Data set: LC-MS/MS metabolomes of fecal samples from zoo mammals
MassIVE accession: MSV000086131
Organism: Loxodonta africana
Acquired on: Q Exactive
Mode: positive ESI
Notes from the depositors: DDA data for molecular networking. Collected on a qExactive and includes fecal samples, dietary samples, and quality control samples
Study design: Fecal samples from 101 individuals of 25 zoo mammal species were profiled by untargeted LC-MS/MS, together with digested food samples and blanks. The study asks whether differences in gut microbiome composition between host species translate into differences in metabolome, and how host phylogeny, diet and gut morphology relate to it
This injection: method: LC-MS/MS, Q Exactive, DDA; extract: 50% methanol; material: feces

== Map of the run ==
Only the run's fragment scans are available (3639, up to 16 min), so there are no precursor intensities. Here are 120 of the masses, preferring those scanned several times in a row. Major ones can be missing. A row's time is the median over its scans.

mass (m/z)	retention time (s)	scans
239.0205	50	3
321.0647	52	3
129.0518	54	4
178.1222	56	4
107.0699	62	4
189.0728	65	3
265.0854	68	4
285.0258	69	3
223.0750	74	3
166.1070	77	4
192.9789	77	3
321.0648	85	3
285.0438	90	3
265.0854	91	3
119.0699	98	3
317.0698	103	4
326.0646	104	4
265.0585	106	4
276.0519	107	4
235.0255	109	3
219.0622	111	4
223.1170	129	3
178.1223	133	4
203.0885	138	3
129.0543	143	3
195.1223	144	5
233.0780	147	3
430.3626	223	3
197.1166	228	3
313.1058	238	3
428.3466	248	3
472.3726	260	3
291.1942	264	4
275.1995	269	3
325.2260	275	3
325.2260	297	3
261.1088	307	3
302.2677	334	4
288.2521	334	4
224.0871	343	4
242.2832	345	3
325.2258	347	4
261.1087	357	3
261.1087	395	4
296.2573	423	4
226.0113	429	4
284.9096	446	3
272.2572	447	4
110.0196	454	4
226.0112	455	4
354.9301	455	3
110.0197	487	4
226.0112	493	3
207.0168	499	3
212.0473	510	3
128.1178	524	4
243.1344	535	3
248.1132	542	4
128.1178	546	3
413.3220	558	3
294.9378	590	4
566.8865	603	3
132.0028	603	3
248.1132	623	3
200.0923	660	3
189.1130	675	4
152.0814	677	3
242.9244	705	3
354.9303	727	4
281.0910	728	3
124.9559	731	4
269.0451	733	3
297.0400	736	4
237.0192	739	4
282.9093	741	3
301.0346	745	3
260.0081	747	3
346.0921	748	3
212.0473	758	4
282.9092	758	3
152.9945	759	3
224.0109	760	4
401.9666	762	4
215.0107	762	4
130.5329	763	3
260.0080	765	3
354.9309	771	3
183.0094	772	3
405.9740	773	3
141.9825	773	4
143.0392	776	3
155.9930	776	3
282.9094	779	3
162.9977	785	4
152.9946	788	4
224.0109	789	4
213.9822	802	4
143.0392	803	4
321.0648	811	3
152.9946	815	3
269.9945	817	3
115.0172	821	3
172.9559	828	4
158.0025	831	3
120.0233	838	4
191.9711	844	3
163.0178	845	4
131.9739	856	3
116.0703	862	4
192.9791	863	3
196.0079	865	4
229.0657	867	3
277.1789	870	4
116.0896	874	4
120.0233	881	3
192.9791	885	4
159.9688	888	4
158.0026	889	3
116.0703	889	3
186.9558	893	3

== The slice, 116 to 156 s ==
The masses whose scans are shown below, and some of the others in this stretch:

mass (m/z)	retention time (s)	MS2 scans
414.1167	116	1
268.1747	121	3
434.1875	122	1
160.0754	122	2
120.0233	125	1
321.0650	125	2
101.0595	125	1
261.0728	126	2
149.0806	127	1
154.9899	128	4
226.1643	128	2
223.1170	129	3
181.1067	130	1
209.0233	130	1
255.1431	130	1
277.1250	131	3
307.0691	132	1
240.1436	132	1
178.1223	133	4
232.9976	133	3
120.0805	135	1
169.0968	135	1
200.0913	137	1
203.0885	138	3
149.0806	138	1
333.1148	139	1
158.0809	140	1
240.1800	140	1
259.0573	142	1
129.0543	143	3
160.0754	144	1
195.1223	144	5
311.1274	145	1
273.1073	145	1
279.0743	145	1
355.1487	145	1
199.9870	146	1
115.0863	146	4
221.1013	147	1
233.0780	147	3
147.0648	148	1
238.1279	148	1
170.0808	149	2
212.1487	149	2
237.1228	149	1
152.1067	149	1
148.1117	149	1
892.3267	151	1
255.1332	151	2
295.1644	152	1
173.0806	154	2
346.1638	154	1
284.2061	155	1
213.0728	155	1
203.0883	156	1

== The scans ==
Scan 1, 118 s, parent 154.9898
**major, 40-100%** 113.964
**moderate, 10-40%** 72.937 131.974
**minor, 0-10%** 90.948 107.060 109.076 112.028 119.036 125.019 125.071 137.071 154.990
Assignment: Reads as inorganic or metal-containing ion.

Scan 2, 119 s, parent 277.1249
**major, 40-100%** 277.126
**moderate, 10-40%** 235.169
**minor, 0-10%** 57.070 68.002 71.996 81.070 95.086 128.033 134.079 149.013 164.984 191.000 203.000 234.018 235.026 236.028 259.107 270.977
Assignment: Ion formula probably C10H22NaO7+. This ion alone may not settle the call.

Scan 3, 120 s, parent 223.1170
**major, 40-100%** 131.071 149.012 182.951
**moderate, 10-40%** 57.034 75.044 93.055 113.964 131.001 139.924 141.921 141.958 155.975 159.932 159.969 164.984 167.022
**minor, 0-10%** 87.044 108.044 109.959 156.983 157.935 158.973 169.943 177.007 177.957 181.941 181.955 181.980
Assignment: Ion formula probably C9H19O6+. The call may need more than this one scan. Much of the strong signal is not assigned to this ion.

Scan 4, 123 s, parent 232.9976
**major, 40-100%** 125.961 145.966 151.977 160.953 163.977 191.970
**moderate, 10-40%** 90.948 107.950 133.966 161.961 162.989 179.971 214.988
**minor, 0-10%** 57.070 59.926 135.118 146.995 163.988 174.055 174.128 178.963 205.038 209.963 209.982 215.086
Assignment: Reads as inorganic or metal-containing ion.

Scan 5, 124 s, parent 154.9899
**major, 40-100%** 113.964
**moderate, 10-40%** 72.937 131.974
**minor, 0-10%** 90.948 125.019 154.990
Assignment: Reads as inorganic or metal-containing ion.

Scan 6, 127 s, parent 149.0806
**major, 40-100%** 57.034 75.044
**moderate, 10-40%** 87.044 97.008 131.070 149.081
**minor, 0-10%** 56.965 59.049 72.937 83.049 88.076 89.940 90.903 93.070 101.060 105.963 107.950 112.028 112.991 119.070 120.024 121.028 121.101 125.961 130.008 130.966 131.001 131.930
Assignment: Ion formula C6H13O4+; adduct and structure open.
Peaks:
  149.081 precursor
  131.070 C6H11O3+
  119.070 C5H11O3+
  101.060 C5H9O2+
  87.044 C4H7O2+
  75.044 C3H7O2+
  59.049 C3H7O+
  57.034 C3H5O+

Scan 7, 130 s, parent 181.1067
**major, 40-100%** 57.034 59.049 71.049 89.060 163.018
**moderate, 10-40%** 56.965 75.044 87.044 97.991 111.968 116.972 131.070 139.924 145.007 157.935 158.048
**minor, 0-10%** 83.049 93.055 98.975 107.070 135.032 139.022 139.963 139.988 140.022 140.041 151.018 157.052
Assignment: C7H17O5+; most likely C7H16O5 as [M+H]+. No structure assigned. Likely class: Glycerolipids.
Possible structures for C7H16O5 [M+H]+ (probability):
  16% 3-(2-hydroxy-3-methoxypropoxy)propane-1,2-diol, COCC(O)COCC(O)CO
  12% 3-[(2S)-3-hydroxy-2-methoxypropoxy]propane-1,2-diol, COC(CO)COCC(O)CO
  5% COCC(CO)OC(CO)CO (in silico)
  4% 2-(2-hydroxy-3-methoxypropoxy)propane-1,3-diol, COCC(O)COC(CO)CO
  63% something else
Peaks:
  131.070 C6H11O3+
  107.070 C4H11O3+
  93.055 C3H9O3+
  89.060 C4H9O2+
  87.044 C4H7O2+
  83.049 C5H7O+
  75.044 C3H7O2+
  71.049 C4H7O+
  59.049 C3H7O+
  57.034 C3H5O+

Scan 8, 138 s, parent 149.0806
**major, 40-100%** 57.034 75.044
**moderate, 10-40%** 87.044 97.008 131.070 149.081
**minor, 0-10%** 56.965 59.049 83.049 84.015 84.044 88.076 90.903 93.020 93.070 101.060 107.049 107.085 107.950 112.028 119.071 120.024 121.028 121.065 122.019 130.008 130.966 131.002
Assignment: Ion formula C6H13O4+; adduct and structure open.
Peaks:
  149.081 precursor
  131.070 C6H11O3+
  119.071 C5H11O3+
  101.060 C5H9O2+
  87.044 C4H7O2+
  75.044 C3H7O2+
  59.049 C3H7O+
  57.034 C3H5O+

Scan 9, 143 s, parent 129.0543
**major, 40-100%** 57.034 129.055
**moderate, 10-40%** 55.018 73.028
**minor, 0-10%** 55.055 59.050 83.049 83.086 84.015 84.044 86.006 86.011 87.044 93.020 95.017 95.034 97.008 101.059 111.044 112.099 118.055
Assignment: Ion formula C6H9O3+; adduct and structure open.
Peaks:
  129.055 precursor
  73.028 C3H5O2+
  57.034 C3H5O+
  55.018 C3H3O+

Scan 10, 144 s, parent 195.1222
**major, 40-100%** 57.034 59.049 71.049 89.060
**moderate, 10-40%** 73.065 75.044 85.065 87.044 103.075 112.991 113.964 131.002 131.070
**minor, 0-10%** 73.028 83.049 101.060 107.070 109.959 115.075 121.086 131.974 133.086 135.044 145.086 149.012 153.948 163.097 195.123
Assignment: C8H19O5+; most likely C8H18O5 as [M+H]+. No structure assigned.
Possible structures for C8H18O5 [M+H]+ (probability):
  14% 3-(2,3-dimethoxypropoxy)propane-1,2-diol, COCC(COCC(O)CO)OC
  5% 3-(3-hydroxy-2-methoxypropoxy)-2-methoxypropan-1-ol, COC(CO)COCC(CO)OC
  4% 1-(2-hydroxy-3-methoxypropoxy)-3-methoxypropan-2-ol, COCC(O)COCC(O)COC
  3% 2-(1-hydroxy-3-methoxypropan-2-yl)oxy-3-methoxypropan-1-ol, COCC(CO)OC(CO)COC
  3% 3-(1,3-dimethoxypropan-2-yloxy)propane-1,2-diol, COCC(COC)OCC(O)CO
  71% something else
Peaks:
  195.123 precursor
  133.086 C6H13O3+
  131.070 C6H11O3+
  107.070 C4H11O3+
  103.075 C5H11O2+
  89.060 C4H9O2+
  87.044 C4H7O2+
  85.065 C5H9O+
  83.049 C5H7O+
  75.044 C3H7O2+
  73.065 C4H9O+
  71.049 C4H7O+
  59.049 C3H7O+
  57.034 C3H5O+

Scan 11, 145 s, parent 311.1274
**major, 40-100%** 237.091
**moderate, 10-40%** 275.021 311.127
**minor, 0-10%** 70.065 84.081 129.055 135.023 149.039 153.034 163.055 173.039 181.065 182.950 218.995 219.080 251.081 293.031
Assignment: Ranked ion formulas (unconfirmed): C19H19O4+, score 0.42. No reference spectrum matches.

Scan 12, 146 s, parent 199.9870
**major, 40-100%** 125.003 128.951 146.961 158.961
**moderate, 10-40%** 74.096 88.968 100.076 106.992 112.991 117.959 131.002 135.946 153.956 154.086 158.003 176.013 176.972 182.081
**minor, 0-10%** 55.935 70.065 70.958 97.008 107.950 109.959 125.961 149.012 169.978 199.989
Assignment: Likely iron adduct ion: FeC5H8N2O3+.

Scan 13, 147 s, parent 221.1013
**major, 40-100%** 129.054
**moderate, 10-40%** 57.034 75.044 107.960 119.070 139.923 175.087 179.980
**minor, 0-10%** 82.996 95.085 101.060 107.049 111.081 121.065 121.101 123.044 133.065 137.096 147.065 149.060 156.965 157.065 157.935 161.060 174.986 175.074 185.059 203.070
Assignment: C9H17O6+; most likely C9H16O6 as [M+H]+. No structure assigned.
Peaks:
  147.065 C6H11O4+
  129.054 C6H9O3+
  119.070 C5H11O3+
  101.060 C5H9O2+
  75.044 C3H7O2+
  57.034 C3H5O+

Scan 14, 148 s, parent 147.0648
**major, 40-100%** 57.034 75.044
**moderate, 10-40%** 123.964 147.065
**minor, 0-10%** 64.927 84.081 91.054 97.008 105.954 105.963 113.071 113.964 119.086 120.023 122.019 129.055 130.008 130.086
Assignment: C6H11O4+; most likely C6H10O4 as [M+H]+. No structure assigned.
Possible structures for C6H10O4 [M+H]+ (probability):
  5% 2-oxopropyl 2-hydroxypropanoate, CC(=O)COC(=O)C(C)O
  4% propanoyl propaneperoxoate, CCC(=O)OOC(=O)CC
  4% 3-oxopropyl 3-hydroxypropanoate, O=CCCOC(=O)CCO
  3% 3-oxopropyl 2-hydroxypropanoate, CC(O)C(=O)OCCC=O
  84% something else
Peaks:
  147.065 precursor
  75.044 C3H7O2+
  57.034 C3H5O+

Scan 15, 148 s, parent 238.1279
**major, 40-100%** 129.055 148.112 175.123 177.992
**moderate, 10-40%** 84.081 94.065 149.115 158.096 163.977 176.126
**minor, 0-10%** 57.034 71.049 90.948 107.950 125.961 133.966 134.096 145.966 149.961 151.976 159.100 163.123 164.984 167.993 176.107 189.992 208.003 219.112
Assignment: Elutes with scan 13, and together they fit one molecule, C9H16O6, as [M+H]+ there and [M+NH4]+ here. That would make the ion C9H20NO6+.

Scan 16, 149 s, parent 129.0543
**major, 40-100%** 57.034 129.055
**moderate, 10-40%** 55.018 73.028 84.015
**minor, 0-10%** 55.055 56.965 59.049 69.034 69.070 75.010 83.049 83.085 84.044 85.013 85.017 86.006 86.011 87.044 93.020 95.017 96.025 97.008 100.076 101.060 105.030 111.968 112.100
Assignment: Comes out with scan 14, and together they fit one molecule, C6H10O4, as [M+H]+ there and [M+H-H2O]+ here. That would make the ion C6H9O3+.
Peaks:
  129.055 precursor
  73.028 C3H5O2+
  57.034 C3H5O+
  55.018 C3H3O+

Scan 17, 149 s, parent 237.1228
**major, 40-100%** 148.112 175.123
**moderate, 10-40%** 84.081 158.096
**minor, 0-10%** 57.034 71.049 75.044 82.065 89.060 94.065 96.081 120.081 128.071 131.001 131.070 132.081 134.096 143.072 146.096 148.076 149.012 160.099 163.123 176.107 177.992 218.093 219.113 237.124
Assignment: Ion formula C12H17N2O3+; adduct and structure open.
Possible structures for C12H18N2O4 [M+H-H2O]+ (probability):
  25% pyrraline, NC(CCCCn1c(C=O)ccc1CO)C(=O)O
  75% something else
Peaks:
  237.124 precursor
  176.107 C11H14NO+
  175.123 C11H15N2+
  158.096 C11H12N+
  148.112 C10H14N+
  134.096 C9H12N+
  94.065 C6H8N+
  84.081 C5H10N+

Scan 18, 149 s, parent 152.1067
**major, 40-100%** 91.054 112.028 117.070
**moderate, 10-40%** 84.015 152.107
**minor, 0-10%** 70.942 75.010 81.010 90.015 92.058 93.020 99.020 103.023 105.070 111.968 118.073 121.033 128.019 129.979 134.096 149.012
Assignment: Ion formula C9H14NO+; adduct and structure open.
Peaks:
  152.107 precursor
  117.070 C9H9+
  105.070 C8H9+
  91.054 C7H7+

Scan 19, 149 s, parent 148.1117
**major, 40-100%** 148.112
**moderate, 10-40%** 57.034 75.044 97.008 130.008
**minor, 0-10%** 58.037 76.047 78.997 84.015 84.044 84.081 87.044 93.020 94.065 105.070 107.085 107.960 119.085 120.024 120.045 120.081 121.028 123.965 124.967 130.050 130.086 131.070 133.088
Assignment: Ion formula probably C10H14N+. This ion alone may not settle the call.

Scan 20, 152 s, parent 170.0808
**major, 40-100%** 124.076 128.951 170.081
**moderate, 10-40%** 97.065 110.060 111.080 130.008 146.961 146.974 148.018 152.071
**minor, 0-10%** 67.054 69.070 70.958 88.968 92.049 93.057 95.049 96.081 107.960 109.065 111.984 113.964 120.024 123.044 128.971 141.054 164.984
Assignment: Ion formula C8H12NO3+; adduct and structure open.
Peaks:
  170.081 precursor
  152.071 C8H10NO2+
  141.054 C7H9O3+
  124.076 C7H10NO+
  123.044 C7H7O2+
  111.080 C7H11O+
  110.060 C6H8NO+
  109.065 C7H9O+
  97.065 C6H9O+
  96.081 C6H10N+
  95.049 C6H7O+
  93.057 C6H7N+•
  92.049 C6H6N+
  69.070 C5H9+
  67.054 C5H7+

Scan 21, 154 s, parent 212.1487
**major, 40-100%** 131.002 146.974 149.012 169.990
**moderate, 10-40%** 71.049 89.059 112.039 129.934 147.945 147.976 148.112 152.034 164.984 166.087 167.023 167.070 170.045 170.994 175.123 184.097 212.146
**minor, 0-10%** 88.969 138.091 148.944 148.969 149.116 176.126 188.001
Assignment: Ion formula probably C8H22NO5+. This ion alone may not settle the call. Much of the strong signal is not assigned to this ion.

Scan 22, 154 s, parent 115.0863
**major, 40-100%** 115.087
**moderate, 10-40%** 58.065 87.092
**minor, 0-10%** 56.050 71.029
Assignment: [M+H]+ of C5H10N2O; best candidate, uncertain: 1,3-Dimethyl-2-imidazolidinone, CN1CCN(C)C1=O.
Possible structures for C5H10N2O [M+H]+ (probability):
  68% 1,3-Dimethyl-2-imidazolidinone, CN1CCN(C)C1=O
  7% 1-methylpiperazin-2-one, CN1CCNCC1=O
  25% something else
Peaks:
  115.087 precursor
  87.092 C4H11N2+
  58.065 C3H8N+
  56.050 C3H6N+

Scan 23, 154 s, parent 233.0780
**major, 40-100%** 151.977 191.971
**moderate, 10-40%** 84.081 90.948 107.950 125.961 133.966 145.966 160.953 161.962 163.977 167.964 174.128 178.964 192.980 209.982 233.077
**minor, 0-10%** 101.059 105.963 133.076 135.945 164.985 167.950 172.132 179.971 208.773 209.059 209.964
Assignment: Comes out with scan 10, and together they fit one molecule, C8H18O5, as [M+H]+ there and [M+K]+ here. From this scan alone: Reads as inorganic or metal-containing ion.

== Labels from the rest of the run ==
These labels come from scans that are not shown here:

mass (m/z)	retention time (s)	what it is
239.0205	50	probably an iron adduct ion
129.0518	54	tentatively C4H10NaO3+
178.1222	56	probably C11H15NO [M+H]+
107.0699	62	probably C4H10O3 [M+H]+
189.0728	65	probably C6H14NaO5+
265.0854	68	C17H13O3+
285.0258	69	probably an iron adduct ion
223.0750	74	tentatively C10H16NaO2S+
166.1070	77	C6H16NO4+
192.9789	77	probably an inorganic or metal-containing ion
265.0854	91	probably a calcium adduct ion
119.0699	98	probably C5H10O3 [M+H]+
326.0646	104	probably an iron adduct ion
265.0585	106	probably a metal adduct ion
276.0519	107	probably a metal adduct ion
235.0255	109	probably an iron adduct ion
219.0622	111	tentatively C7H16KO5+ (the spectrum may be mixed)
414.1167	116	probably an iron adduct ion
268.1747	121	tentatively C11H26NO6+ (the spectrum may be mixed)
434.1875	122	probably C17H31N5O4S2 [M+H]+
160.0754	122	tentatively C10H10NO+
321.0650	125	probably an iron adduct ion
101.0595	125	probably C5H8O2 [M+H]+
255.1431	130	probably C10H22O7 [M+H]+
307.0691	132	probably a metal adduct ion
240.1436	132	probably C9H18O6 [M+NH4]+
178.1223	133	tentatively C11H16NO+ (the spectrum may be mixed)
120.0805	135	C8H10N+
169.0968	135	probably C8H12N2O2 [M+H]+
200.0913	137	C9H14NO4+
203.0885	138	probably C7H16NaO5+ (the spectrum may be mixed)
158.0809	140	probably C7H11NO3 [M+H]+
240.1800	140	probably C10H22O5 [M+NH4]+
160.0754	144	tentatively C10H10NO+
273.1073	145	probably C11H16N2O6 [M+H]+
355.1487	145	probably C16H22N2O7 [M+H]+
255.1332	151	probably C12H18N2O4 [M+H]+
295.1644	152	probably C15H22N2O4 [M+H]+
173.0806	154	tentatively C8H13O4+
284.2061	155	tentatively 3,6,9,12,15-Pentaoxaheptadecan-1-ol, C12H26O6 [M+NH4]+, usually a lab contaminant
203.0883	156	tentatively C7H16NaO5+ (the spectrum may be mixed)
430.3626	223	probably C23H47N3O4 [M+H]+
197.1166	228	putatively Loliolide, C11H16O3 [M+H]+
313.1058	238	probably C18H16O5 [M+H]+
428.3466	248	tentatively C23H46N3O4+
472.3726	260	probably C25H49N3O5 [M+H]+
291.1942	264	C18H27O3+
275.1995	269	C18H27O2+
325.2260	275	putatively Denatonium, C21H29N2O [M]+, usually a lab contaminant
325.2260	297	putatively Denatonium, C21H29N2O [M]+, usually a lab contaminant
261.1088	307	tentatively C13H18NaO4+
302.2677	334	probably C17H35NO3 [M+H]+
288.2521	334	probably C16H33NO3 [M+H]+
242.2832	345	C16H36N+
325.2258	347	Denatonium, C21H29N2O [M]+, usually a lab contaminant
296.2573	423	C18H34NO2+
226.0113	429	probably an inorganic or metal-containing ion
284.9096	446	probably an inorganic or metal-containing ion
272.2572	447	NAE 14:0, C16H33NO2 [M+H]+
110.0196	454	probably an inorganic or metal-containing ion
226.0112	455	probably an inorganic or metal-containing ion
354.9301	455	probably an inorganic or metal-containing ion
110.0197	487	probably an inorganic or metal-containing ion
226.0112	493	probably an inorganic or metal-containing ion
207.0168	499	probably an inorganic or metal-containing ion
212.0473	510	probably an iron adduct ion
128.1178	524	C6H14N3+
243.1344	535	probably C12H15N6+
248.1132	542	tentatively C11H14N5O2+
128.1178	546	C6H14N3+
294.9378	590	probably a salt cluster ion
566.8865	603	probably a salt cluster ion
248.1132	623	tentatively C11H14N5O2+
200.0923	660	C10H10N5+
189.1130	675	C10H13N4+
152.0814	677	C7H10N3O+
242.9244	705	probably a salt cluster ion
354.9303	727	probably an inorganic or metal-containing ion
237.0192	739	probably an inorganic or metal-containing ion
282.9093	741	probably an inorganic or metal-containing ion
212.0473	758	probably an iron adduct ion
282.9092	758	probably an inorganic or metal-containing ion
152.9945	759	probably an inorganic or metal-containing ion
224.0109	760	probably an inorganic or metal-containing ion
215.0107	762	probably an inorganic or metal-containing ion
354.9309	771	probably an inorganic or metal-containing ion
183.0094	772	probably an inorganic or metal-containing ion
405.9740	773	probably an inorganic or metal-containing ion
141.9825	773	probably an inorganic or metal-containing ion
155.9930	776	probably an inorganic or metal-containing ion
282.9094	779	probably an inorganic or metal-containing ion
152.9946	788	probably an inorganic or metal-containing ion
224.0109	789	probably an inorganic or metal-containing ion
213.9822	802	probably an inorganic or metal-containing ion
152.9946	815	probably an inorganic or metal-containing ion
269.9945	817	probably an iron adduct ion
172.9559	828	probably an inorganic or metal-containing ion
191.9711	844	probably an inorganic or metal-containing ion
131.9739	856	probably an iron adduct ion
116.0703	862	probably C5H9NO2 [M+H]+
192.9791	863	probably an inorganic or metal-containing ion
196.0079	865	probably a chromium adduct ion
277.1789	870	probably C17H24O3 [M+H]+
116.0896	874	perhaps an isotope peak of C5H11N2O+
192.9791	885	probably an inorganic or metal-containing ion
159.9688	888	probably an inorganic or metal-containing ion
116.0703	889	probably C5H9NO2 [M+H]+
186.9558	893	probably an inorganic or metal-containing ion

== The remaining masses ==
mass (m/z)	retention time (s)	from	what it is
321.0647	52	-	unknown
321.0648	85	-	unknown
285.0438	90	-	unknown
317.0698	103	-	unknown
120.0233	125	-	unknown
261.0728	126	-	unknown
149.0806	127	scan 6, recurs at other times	C6H13O4+ (perhaps background, or a peak's tail)
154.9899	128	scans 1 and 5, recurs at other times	probably an inorganic or metal-containing ion (perhaps background, or a peak's tail)
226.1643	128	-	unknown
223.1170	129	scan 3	tentatively C9H19O6+ (the spectrum may be mixed)
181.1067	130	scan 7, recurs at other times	probably C7H16O5 [M+H]+ (perhaps background, or a peak's tail)
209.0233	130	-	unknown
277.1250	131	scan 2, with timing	probably [M+Na]+ of the molecule that gives 255.1431 (C10H22O7)
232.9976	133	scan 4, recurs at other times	probably an inorganic or metal-containing ion (perhaps background, or a peak's tail)
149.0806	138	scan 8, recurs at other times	C6H13O4+ (perhaps background, or a peak's tail)
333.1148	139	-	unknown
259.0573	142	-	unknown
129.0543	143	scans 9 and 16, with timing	probably [M+H-H2O]+ of the molecule that gives 147.0648 (C6H10O4)
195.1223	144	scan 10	probably C8H18O5 [M+H]+
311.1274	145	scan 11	unknown
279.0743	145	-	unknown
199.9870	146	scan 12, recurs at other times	probably an iron adduct ion (perhaps background, or a peak's tail)
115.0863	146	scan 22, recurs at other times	tentatively 1,3-Dimethyl-2-imidazolidinone, C5H10N2O [M+H]+ (perhaps background, or a peak's tail)
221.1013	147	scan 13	probably C9H16O6 [M+H]+
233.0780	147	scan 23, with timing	probably [M+K]+ of the molecule that gives 195.1223 (C8H18O5)
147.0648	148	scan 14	probably C6H10O4 [M+H]+
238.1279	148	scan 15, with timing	probably [M+NH4]+ of the molecule that gives 221.1013 (C9H16O6)
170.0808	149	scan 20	C8H12NO3+
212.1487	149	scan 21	tentatively C8H22NO5+ (the spectrum may be mixed)
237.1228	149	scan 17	C12H17N2O3+
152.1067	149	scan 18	C9H14NO+
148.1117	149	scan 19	tentatively C10H14N+
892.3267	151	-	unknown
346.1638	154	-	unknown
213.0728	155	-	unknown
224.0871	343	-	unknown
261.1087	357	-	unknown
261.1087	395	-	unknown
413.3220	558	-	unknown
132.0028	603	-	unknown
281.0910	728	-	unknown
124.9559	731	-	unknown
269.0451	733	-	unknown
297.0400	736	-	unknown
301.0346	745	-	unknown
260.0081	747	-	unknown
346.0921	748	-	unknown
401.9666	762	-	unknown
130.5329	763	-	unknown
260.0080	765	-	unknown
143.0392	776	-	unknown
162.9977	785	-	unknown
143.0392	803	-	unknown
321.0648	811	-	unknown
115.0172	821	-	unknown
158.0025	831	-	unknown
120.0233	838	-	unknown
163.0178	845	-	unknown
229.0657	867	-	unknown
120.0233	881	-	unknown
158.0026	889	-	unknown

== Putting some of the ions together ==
- At 130 s, 2 masses probably come from one molecule, C10H22O7: 255.1431 [M+H]+ and 277.1250 [M+Na]+.
- At 144 s, 2 masses probably come from one molecule, C8H18O5: 195.1223 [M+H]+ and 233.0780 [M+K]+.
- At 147 s, 2 masses probably come from one molecule, C9H16O6: 221.1013 [M+H]+ and 238.1279 [M+NH4]+.
- At 148 s, 2 masses probably come from one molecule, C6H10O4: 147.0648 [M+H]+ and 129.0543 [M+H-H2O]+.